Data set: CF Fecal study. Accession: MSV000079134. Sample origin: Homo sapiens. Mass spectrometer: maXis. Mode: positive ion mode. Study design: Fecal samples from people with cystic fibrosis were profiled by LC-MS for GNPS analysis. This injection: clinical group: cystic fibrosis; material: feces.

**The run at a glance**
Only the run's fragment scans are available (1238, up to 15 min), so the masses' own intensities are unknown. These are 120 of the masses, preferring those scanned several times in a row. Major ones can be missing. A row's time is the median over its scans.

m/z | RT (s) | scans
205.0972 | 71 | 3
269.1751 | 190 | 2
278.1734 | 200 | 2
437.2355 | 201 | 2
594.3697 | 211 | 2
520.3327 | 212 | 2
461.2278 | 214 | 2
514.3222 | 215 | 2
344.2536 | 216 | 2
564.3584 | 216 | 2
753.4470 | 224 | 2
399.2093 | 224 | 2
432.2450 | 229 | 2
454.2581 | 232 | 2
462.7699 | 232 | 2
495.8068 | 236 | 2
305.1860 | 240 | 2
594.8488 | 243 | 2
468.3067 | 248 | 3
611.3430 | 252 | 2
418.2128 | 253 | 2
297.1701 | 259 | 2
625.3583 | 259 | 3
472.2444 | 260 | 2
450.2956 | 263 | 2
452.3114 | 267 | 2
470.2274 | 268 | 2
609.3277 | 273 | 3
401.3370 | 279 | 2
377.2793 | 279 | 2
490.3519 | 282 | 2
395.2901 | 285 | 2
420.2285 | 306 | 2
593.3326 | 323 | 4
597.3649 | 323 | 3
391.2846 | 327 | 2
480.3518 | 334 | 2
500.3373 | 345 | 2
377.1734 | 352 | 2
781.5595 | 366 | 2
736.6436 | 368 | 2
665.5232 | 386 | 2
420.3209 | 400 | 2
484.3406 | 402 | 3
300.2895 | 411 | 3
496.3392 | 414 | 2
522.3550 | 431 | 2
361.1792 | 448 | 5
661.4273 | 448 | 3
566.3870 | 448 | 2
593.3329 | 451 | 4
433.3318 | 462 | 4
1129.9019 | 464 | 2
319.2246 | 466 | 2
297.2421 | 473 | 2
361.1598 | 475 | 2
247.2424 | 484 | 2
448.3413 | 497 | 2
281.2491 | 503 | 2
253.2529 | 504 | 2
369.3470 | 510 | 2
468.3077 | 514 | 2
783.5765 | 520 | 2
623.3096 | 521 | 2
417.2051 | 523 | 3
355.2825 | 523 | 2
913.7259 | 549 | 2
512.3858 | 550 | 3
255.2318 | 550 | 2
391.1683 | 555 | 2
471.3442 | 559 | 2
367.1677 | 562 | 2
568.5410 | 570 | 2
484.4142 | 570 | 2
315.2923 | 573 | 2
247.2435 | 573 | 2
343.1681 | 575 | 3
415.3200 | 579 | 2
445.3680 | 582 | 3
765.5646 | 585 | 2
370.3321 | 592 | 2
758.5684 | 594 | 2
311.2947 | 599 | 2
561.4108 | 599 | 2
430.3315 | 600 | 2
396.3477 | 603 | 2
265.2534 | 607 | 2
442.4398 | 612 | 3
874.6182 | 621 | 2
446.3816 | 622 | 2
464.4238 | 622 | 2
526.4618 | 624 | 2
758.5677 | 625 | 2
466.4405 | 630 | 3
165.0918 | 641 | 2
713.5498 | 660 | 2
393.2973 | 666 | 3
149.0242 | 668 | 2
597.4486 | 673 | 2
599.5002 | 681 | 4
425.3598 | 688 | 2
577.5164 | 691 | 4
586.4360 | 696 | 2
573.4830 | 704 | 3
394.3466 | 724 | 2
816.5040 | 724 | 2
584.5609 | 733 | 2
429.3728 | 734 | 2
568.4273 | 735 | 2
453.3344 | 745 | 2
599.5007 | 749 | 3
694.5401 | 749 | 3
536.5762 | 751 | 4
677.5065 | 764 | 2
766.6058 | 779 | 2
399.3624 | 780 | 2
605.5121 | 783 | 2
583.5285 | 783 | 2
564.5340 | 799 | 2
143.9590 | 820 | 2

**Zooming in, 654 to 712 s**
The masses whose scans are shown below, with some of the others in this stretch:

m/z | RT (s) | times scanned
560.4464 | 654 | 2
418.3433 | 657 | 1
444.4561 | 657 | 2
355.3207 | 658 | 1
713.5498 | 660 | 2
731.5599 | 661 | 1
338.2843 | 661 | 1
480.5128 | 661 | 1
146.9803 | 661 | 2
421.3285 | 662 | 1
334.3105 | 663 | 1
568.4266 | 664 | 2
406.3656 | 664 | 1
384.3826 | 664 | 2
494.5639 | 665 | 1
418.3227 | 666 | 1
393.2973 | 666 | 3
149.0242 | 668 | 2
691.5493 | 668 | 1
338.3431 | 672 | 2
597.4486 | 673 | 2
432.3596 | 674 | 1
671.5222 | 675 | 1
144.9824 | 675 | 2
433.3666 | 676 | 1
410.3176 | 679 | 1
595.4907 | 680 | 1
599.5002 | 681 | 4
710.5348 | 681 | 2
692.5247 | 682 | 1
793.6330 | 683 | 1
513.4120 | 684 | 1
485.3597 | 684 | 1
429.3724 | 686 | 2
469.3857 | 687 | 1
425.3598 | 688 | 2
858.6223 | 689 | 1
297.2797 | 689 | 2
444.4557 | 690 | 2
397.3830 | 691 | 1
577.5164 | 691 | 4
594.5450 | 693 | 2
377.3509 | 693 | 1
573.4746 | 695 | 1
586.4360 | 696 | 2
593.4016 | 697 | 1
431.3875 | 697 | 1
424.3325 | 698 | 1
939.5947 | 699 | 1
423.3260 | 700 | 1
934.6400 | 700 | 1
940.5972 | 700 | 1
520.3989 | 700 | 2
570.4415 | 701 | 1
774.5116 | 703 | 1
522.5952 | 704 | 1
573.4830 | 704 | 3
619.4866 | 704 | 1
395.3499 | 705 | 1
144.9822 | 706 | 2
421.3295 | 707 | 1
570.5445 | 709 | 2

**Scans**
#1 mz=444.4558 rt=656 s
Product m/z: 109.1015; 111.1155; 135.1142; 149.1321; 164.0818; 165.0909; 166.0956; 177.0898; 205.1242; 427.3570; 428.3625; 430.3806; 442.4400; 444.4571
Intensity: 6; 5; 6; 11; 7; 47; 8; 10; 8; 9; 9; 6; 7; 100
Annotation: Fragments with one fitting formula: 149.1321 C11H17+, 109.1015 C8H13+. No formula scored well. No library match.

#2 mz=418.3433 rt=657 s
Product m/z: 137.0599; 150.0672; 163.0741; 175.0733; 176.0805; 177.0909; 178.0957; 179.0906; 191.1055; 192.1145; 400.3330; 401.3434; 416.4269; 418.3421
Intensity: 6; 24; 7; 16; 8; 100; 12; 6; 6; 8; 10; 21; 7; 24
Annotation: Neutral losses: H2O to 400.3330. Tentative formulas, best first: C25H44N3O2+, score 0.73; C23H49NO3P+, score 0.12. If right, neutral C25H43N3O2, [M+H]+. Under C25H44N3O2+: peaks explained: 400.3330 C25H42N3O+, 177.0909 C11H13O2+, 137.0599 C8H9O2+. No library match.

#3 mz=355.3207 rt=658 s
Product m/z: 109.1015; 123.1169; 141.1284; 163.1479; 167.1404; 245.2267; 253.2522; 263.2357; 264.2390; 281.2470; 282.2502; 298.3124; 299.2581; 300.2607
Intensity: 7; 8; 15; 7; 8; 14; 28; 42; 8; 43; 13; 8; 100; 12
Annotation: Ion formula C22H43O3+; adduct and structure open.
Fragment ions:
- m/z 299.2581 C18H35O3+ (loss of C4H8)
- m/z 281.2470 C18H33O2+ (loss of C4H10O)
- m/z 253.2522 C17H33O+
- m/z 163.1479 C12H19+
- m/z 123.1169 C9H15+
- m/z 109.1015 C8H13+

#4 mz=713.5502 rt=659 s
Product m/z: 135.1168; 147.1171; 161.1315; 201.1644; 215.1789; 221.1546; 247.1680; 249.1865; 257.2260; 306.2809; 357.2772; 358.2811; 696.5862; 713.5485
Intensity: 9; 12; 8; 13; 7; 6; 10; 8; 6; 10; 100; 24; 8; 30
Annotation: Possibly a dimer of the ion at 357.2772. Fragments with one fitting formula: 161.1315 C12H17+, 147.1171 C11H15+, 135.1168 C10H15+. No formula scored well. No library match.

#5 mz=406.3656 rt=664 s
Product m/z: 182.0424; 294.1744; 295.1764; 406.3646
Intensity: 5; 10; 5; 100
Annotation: Tentative composition C24H49NNaO2+. This ion alone may not settle the call.

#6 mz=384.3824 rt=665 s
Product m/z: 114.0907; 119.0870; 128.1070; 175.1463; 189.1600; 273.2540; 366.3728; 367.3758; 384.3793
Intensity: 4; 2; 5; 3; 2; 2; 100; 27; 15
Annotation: Tentative composition C24H50NO2+.
Fragment ions:
- m/z 384.3793 C24H50NO2+ precursor
- m/z 366.3728 C24H48NO+ (loss of H2O)
- m/z 128.1070 C7H14NO+
- m/z 114.0907 C6H12NO+

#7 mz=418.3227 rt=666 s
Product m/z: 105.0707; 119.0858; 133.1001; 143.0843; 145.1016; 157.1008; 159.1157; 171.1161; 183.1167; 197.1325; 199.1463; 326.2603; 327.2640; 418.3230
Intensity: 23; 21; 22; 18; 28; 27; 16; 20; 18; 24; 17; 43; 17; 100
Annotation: Fragments with one fitting formula: 171.1161 C13H15+, 157.1008 C12H13+, 145.1016 C11H13+, 119.0858 C9H11+, 105.0707 C8H9+. No formula scored well. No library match.

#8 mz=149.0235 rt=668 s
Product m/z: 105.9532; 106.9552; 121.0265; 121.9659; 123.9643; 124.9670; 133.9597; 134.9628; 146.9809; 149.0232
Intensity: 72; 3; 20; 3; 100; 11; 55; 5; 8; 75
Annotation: Likely inorganic or metal-containing ion. A better scan would help confirm this.

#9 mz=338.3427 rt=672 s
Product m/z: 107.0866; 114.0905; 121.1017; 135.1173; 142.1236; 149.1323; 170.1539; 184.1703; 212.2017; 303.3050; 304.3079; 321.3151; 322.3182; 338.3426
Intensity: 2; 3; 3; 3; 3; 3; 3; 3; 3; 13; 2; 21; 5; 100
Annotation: Likely formula C22H43NO ([M+H]+, ion C22H44NO+). Likely class: Fatty Acyls.
Fragment ions:
- m/z 338.3426 C22H44NO+ precursor
- m/z 321.3151 C22H41O+ (loss of NH3)
- m/z 303.3050 C22H39+ (loss of H2O + NH3)
- m/z 212.2017 C13H26NO+
- m/z 184.1703 C11H22NO+
- m/z 170.1539 C10H20NO+
- m/z 149.1323 C11H17+
- m/z 135.1173 C10H15+
- m/z 121.1017 C9H13+
- m/z 114.0905 C6H12NO+

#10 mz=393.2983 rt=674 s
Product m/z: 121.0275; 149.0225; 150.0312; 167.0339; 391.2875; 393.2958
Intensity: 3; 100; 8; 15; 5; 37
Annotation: Likely formula C22H42O4 ([M+Na]+, ion C22H42NaO4+).

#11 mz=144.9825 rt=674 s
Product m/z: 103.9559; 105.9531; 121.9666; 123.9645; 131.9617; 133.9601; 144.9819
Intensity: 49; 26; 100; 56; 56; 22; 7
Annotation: Likely inorganic or metal-containing ion.

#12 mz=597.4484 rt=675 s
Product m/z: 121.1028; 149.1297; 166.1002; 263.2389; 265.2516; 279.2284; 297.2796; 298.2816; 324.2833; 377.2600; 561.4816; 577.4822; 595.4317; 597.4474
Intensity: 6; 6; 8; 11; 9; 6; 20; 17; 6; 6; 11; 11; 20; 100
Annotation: Tentative composition C36H62NaO5+. This ion alone may not settle the call.

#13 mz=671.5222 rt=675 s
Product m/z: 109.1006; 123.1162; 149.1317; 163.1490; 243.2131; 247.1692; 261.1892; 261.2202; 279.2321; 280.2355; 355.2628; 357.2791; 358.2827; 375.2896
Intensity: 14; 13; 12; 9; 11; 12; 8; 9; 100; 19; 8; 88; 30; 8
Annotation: Level 3: related to *OC1CCC2(C)C(C1)CC(O)C1C2CC(O)C2(C)C(C(C)CCC(=O)O)CCC12 with * = one 18:3 acyl chain, with +H2 (+2.0157 Da). 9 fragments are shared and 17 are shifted. Formula C42H70O6, [M+H]+. The scaffold is a hypothesis.
Fragment ions:
- m/z 375.2896 C24H39O3+
- m/z 357.2791 C24H37O2+
- m/z 355.2628 C24H35O2+
- m/z 279.2321 C18H31O2+
- m/z 261.2202 C18H29O+
- m/z 247.1692 C16H23O2+
- m/z 163.1490 C12H19+
- m/z 149.1317 C11H17+

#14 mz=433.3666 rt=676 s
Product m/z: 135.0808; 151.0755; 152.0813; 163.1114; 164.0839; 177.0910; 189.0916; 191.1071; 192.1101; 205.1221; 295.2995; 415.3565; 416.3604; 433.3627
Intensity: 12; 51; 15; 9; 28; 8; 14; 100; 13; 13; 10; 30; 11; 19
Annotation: Tentative composition C28H49O3+. Likely class: Prenol lipids.
Fragment ions:
- m/z 433.3627 C28H49O3+ precursor
- m/z 415.3565 C28H47O2+ (loss of H2O)
- m/z 295.2995 C20H39O+
- m/z 205.1221 C13H17O2+
- m/z 191.1071 C12H15O2+
- m/z 189.0916 C12H13O2+
- m/z 177.0910 C11H13O2+
- m/z 164.0839 C10H12O2+•
- m/z 163.1114 C11H15O+
- m/z 151.0755 C9H11O2+
- m/z 135.0808 C9H11O+

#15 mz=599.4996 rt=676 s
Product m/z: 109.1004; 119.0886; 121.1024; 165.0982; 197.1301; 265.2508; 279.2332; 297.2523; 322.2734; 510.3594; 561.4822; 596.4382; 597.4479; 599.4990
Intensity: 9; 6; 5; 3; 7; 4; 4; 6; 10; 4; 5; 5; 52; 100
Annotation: Ion formula C37H68NaO4+; adduct and structure open. A better scan would help confirm this.

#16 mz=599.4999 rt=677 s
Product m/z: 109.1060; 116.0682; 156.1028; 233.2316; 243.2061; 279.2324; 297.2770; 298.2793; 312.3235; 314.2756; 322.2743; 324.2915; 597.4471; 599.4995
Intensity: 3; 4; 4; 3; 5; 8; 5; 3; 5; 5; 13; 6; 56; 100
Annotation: Ion formula C37H68NaO4+; adduct and structure open. A better scan would help confirm this.

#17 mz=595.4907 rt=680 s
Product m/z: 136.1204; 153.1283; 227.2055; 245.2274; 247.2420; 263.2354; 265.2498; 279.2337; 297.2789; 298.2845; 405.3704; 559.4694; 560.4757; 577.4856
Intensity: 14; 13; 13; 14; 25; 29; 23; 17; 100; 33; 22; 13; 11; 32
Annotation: Tentative composition C36H67O6+. The call may need more than this one scan.
Fragment ions:
- m/z 577.4856 C36H65O5+ (loss of H2O)
- m/z 559.4694 C36H63O4+ (loss of 2 H2O)
- m/z 405.3704 C27H49O2+
- m/z 297.2789 C19H37O2+
- m/z 263.2354 C18H31O+
- m/z 247.2420 C18H31+
- m/z 245.2274 C18H29+

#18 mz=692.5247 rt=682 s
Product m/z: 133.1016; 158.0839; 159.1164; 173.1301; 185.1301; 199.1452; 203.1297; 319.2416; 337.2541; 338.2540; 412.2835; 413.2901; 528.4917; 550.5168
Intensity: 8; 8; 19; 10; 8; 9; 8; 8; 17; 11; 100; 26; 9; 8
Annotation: Tentative composition C44H70NO5+. This ion alone may not settle the call.
Fragment ions:
- m/z 413.2901 C26H39NO3+•
- m/z 412.2835 C26H38NO3+
- m/z 337.2541 C24H33O+
- m/z 319.2416 C24H31+
- m/z 159.1164 C12H15+
- m/z 133.1016 C10H13+

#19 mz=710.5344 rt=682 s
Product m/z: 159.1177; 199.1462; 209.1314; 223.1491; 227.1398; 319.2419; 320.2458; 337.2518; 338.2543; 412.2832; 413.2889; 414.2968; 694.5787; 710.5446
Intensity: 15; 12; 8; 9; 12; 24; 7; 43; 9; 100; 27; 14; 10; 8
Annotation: Likely formula C44H71NO6 ([M+H]+, ion C44H72NO6+). Likely class: Steroids and steroid derivatives. A better scan would help confirm this.
Fragment ions:
- m/z 412.2832 C26H38NO3+
- m/z 337.2518 C24H33O+
- m/z 319.2419 C24H31+
- m/z 223.1491 C17H19+
- m/z 209.1314 C16H17+
- m/z 159.1177 C12H15+
Chance of each structure for C44H71NO6 [M+H]+:
- CCCCCC=CCC=CCC=CCCCCC(=O)OC1CCC2(C)C(CCC3C2CC(O)C2(C)C(C(C)CCC(=O)NCC(=O)O)CCC32)C1 (in silico) 0.13
- other 0.87

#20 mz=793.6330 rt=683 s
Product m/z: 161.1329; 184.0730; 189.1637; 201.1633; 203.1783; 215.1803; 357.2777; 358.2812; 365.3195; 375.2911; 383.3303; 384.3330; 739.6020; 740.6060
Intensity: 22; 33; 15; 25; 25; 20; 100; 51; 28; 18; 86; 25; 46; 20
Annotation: Neutral losses: 3 H2O to 739.6020. Fragments with one fitting formula: 161.1329 C12H17+. No formula scored well. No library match.

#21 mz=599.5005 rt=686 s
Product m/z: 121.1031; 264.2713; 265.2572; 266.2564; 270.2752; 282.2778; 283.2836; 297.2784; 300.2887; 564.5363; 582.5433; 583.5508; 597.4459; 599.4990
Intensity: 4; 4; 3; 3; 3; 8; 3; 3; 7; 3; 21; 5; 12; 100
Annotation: Tentative composition C37H68NaO4+. A better scan would help confirm this.

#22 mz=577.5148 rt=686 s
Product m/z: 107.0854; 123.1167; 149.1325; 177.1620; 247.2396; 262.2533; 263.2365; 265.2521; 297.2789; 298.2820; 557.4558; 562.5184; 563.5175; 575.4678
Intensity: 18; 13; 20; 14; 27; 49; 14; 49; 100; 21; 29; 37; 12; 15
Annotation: Fragments with one fitting formula: 149.1325 C11H17+, 123.1167 C9H15+, 107.0854 C8H11+. No formula scored well. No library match.

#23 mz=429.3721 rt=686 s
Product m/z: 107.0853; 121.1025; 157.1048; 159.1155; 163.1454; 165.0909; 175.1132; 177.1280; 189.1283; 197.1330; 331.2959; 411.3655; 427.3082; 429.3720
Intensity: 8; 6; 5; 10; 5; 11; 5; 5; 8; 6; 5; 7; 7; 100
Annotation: Ion formula C29H49O2+; adduct and structure open.

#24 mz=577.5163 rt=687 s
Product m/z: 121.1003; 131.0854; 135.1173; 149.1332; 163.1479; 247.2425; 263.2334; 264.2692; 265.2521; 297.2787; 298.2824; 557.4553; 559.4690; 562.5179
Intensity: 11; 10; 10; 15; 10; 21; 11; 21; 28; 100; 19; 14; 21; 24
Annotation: Tentative composition C37H69O4+. Likely class: Fatty Acyls. A better scan would help confirm this.
Fragment ions:
- m/z 297.2787 C19H37O2+
- m/z 265.2521 C18H33O+
- m/z 247.2425 C18H31+
- m/z 163.1479 C12H19+
- m/z 149.1332 C11H17+
- m/z 135.1173 C10H15+
- m/z 131.0854 C10H11+
- m/z 121.1003 C9H13+

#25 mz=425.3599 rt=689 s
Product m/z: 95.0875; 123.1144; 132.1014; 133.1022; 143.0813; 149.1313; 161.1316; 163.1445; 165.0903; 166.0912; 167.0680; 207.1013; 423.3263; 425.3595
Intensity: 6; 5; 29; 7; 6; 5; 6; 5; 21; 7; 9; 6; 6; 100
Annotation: Fragments with one fitting formula: 161.1316 C12H17+, 143.0813 C6H11N2O2+. No formula scored well. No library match.

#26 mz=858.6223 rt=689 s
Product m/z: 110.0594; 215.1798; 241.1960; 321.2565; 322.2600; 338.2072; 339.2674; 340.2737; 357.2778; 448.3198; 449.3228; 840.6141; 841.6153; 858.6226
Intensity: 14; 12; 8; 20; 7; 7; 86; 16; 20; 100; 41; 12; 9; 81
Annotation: Neutral losses: H2O to 840.6141. No formula scored well. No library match.

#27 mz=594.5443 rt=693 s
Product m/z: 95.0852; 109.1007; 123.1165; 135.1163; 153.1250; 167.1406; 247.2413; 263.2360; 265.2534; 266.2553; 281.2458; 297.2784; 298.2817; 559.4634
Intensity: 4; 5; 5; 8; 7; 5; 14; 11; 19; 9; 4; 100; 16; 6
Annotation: Likely formula C37H68O4 ([M+NH4]+, ion C37H72NO4+).
Fragment ions:
- m/z 297.2784 C19H37O2+
- m/z 281.2458 C18H33O2+
- m/z 265.2534 C18H33O+
- m/z 263.2360 C18H31O+
- m/z 247.2413 C18H31+
- m/z 135.1163 C10H15+
- m/z 123.1165 C9H15+
- m/z 109.1007 C8H13+
- m/z 95.0852 C7H11+
Chance of each structure for C37H68O4 [M+NH4]+:
- methyl (Z,12R)-12-[(Z)-octadec-9-enoyl]oxyoctadec-9-enoate, CCCCCCCCC=CCCCCCCCC(=O)OC(CC=CCCCCCCCC(=O)OC)CCCCCC 0.25
- 9-[(9Z,12Z)-octadeca-9,12-dienoyl]oxynonadecanoic acid, CCCCCC=CCC=CCCCCCCCC(=O)OC(CCCCCCCCCC)CCCCCCCC(=O)O 0.08
- other 0.67

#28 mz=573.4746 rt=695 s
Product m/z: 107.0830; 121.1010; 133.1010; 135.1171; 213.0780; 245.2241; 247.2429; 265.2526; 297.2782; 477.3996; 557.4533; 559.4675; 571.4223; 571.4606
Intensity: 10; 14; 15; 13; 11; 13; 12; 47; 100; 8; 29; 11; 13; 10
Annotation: Fragments with one fitting formula: 135.1171 C10H15+, 133.1010 C10H13+, 121.1010 C9H13+. No formula scored well. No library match.

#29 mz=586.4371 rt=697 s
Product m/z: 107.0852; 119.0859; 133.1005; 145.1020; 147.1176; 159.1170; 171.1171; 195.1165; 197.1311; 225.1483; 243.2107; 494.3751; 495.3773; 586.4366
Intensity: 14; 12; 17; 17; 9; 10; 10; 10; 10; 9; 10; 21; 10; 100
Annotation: Fragments with one fitting formula: 171.1171 C13H15+, 159.1170 C12H15+, 147.1176 C11H15+, 145.1020 C11H13+, 133.1005 C10H13+, 119.0859 C9H11+, 107.0852 C8H11+. No formula scored well. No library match.

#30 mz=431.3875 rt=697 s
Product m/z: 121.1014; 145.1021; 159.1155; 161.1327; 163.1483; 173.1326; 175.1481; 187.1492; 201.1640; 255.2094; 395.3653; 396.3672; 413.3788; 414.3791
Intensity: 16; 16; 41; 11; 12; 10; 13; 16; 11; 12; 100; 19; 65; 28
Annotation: Ion formula C29H51O2+; adduct and structure open.
Fragment ions:
- m/z 413.3788 C29H49O+ (loss of H2O)
- m/z 395.3653 C29H47+ (loss of 2 H2O)
- m/z 201.1640 C15H21+
- m/z 175.1481 C13H19+
- m/z 173.1326 C13H17+
- m/z 163.1483 C12H19+
- m/z 161.1327 C12H17+
- m/z 145.1021 C11H13+
- m/z 121.1014 C9H13+

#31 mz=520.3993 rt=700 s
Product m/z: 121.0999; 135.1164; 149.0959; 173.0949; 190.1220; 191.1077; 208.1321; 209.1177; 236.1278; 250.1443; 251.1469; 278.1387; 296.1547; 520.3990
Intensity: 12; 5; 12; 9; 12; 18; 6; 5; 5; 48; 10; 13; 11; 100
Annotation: Fragments with one fitting formula: 135.1164 C10H15+. No formula scored well. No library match.

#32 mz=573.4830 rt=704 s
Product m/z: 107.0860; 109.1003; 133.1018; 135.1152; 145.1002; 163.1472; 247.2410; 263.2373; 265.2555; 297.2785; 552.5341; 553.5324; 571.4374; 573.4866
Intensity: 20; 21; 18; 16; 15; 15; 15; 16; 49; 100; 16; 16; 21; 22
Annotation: Fragments with one fitting formula: 163.1472 C12H19+, 145.1002 C11H13+, 133.1018 C10H13+, 109.1003 C8H13+, 107.0860 C8H11+. No formula scored well. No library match.

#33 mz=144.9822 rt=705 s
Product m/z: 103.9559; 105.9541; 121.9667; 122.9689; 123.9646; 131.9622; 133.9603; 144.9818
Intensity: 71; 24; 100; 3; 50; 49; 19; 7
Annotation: Likely inorganic or metal-containing ion.

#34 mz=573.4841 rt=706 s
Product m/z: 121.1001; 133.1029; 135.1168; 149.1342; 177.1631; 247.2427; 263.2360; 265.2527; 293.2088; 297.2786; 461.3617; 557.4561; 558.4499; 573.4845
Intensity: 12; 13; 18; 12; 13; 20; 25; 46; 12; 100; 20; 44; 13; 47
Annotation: Fragments with one fitting formula: 135.1168 C10H15+. No formula scored well. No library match.

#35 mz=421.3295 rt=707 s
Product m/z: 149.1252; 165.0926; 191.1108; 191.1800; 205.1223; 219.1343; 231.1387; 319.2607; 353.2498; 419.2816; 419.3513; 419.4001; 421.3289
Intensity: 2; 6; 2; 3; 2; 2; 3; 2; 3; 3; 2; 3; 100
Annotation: Ion formula C24H46NaO4+; adduct and structure open. This ion alone may not settle the call.

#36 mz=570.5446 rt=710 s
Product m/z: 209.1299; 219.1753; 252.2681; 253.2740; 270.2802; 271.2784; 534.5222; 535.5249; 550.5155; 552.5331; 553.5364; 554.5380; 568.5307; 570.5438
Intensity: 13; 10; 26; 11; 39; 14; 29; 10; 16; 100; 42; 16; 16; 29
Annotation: Likely formula C35H71NO4 ([M+H]+, ion C35H72NO4+). Likely class: Sphingolipids.
Fragment ions:
- m/z 570.5438 C35H72NO4+ precursor
- m/z 552.5331 C35H70NO3+ (loss of H2O)
- m/z 534.5222 C35H68NO2+ (loss of 2 H2O)
- m/z 270.2802 C17H36NO+
- m/z 252.2681 C17H34N+
- m/z 219.1753 C15H23O+

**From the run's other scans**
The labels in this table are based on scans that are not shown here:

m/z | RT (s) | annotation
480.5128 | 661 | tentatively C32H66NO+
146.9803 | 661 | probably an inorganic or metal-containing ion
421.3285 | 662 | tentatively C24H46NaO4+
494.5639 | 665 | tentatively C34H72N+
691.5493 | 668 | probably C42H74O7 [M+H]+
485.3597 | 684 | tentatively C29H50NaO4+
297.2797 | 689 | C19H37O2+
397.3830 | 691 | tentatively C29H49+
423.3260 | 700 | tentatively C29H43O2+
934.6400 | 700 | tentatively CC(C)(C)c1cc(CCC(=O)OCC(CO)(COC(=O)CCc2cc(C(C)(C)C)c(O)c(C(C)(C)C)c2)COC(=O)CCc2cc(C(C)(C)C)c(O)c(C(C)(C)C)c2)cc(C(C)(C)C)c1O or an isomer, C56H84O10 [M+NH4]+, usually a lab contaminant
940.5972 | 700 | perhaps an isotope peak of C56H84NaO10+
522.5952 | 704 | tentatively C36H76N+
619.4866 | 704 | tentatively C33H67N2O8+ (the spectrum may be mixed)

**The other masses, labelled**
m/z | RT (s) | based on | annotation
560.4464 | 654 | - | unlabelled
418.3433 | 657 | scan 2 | unlabelled
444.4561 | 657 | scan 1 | unlabelled
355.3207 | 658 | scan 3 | C22H43O3+
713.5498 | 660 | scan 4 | unlabelled
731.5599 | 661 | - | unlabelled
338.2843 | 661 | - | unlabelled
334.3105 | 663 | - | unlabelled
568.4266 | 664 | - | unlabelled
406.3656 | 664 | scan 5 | tentatively C24H49NNaO2+
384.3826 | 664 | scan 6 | tentatively C24H50NO2+
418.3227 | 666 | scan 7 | unlabelled
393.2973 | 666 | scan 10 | probably C22H42O4 [M+Na]+
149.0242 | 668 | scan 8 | probably an inorganic or metal-containing ion
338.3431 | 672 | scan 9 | probably C22H43NO [M+H]+
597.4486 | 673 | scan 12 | tentatively C36H62NaO5+
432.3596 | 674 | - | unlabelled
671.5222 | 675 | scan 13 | probably C42H70O6 [M+H]+
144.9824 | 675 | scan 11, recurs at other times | probably an inorganic or metal-containing ion (perhaps background, or a peak's tail)
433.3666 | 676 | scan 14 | tentatively C28H49O3+
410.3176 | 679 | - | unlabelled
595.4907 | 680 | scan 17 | tentatively C36H67O6+
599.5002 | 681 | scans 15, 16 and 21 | probably C37H68NaO4+
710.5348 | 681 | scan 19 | probably C44H71NO6 [M+H]+
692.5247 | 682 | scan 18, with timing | probably [M+H-H2O]+ of the molecule that gives 710.5348 (C44H71NO6)
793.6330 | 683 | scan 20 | unlabelled
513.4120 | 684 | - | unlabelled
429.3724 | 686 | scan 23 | probably C29H49O2+
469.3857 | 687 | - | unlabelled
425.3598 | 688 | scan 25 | unlabelled
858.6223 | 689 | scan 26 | unlabelled
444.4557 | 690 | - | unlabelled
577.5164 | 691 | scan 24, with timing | probably [M+H]+ of the molecule that gives 594.5450 (C37H68O4)
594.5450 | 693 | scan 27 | probably C37H68O4 [M+NH4]+
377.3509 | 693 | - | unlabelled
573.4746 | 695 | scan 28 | unlabelled
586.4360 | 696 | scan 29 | unlabelled
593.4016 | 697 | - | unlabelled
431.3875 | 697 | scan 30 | C29H51O2+
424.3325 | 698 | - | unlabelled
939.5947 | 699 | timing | probably [M+Na]+ of the molecule that gives 934.6400 (C56H84O10), usually a lab contaminant
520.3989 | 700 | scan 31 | unlabelled
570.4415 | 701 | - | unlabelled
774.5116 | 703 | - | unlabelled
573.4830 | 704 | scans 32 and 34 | unlabelled
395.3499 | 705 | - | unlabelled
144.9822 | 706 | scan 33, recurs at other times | probably an inorganic or metal-containing ion (perhaps background, or a peak's tail)
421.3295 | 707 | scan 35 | probably C24H46NaO4+
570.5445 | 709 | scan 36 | probably C35H71NO4 [M+H]+

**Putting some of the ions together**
- At 681 s, 2 masses probably come from one molecule, C44H71NO6: 710.5348 [M+H]+ and 692.5247 [M+H-H2O]+.
- At 693 s, 2 masses probably come from one molecule, C37H68O4: 594.5450 [M+NH4]+ and 577.5164 [M+H]+.
- At 700 s, 2 masses probably come from one molecule, tentatively CC(C)(C)c1cc(CCC(=O)OCC(CO)(COC(=O)CCc2cc(C(C)(C)C)c(O)c(C(C)(C)C)c2)COC(=O)CCc2cc(C(C)(C)C)c(O)c(C(C)(C)C)c2)cc(C(C)(C)C)c1O or an isomer (C56H84O10), usually a lab contaminant: 934.6400 [M+NH4]+ and 939.5947 [M+Na]+.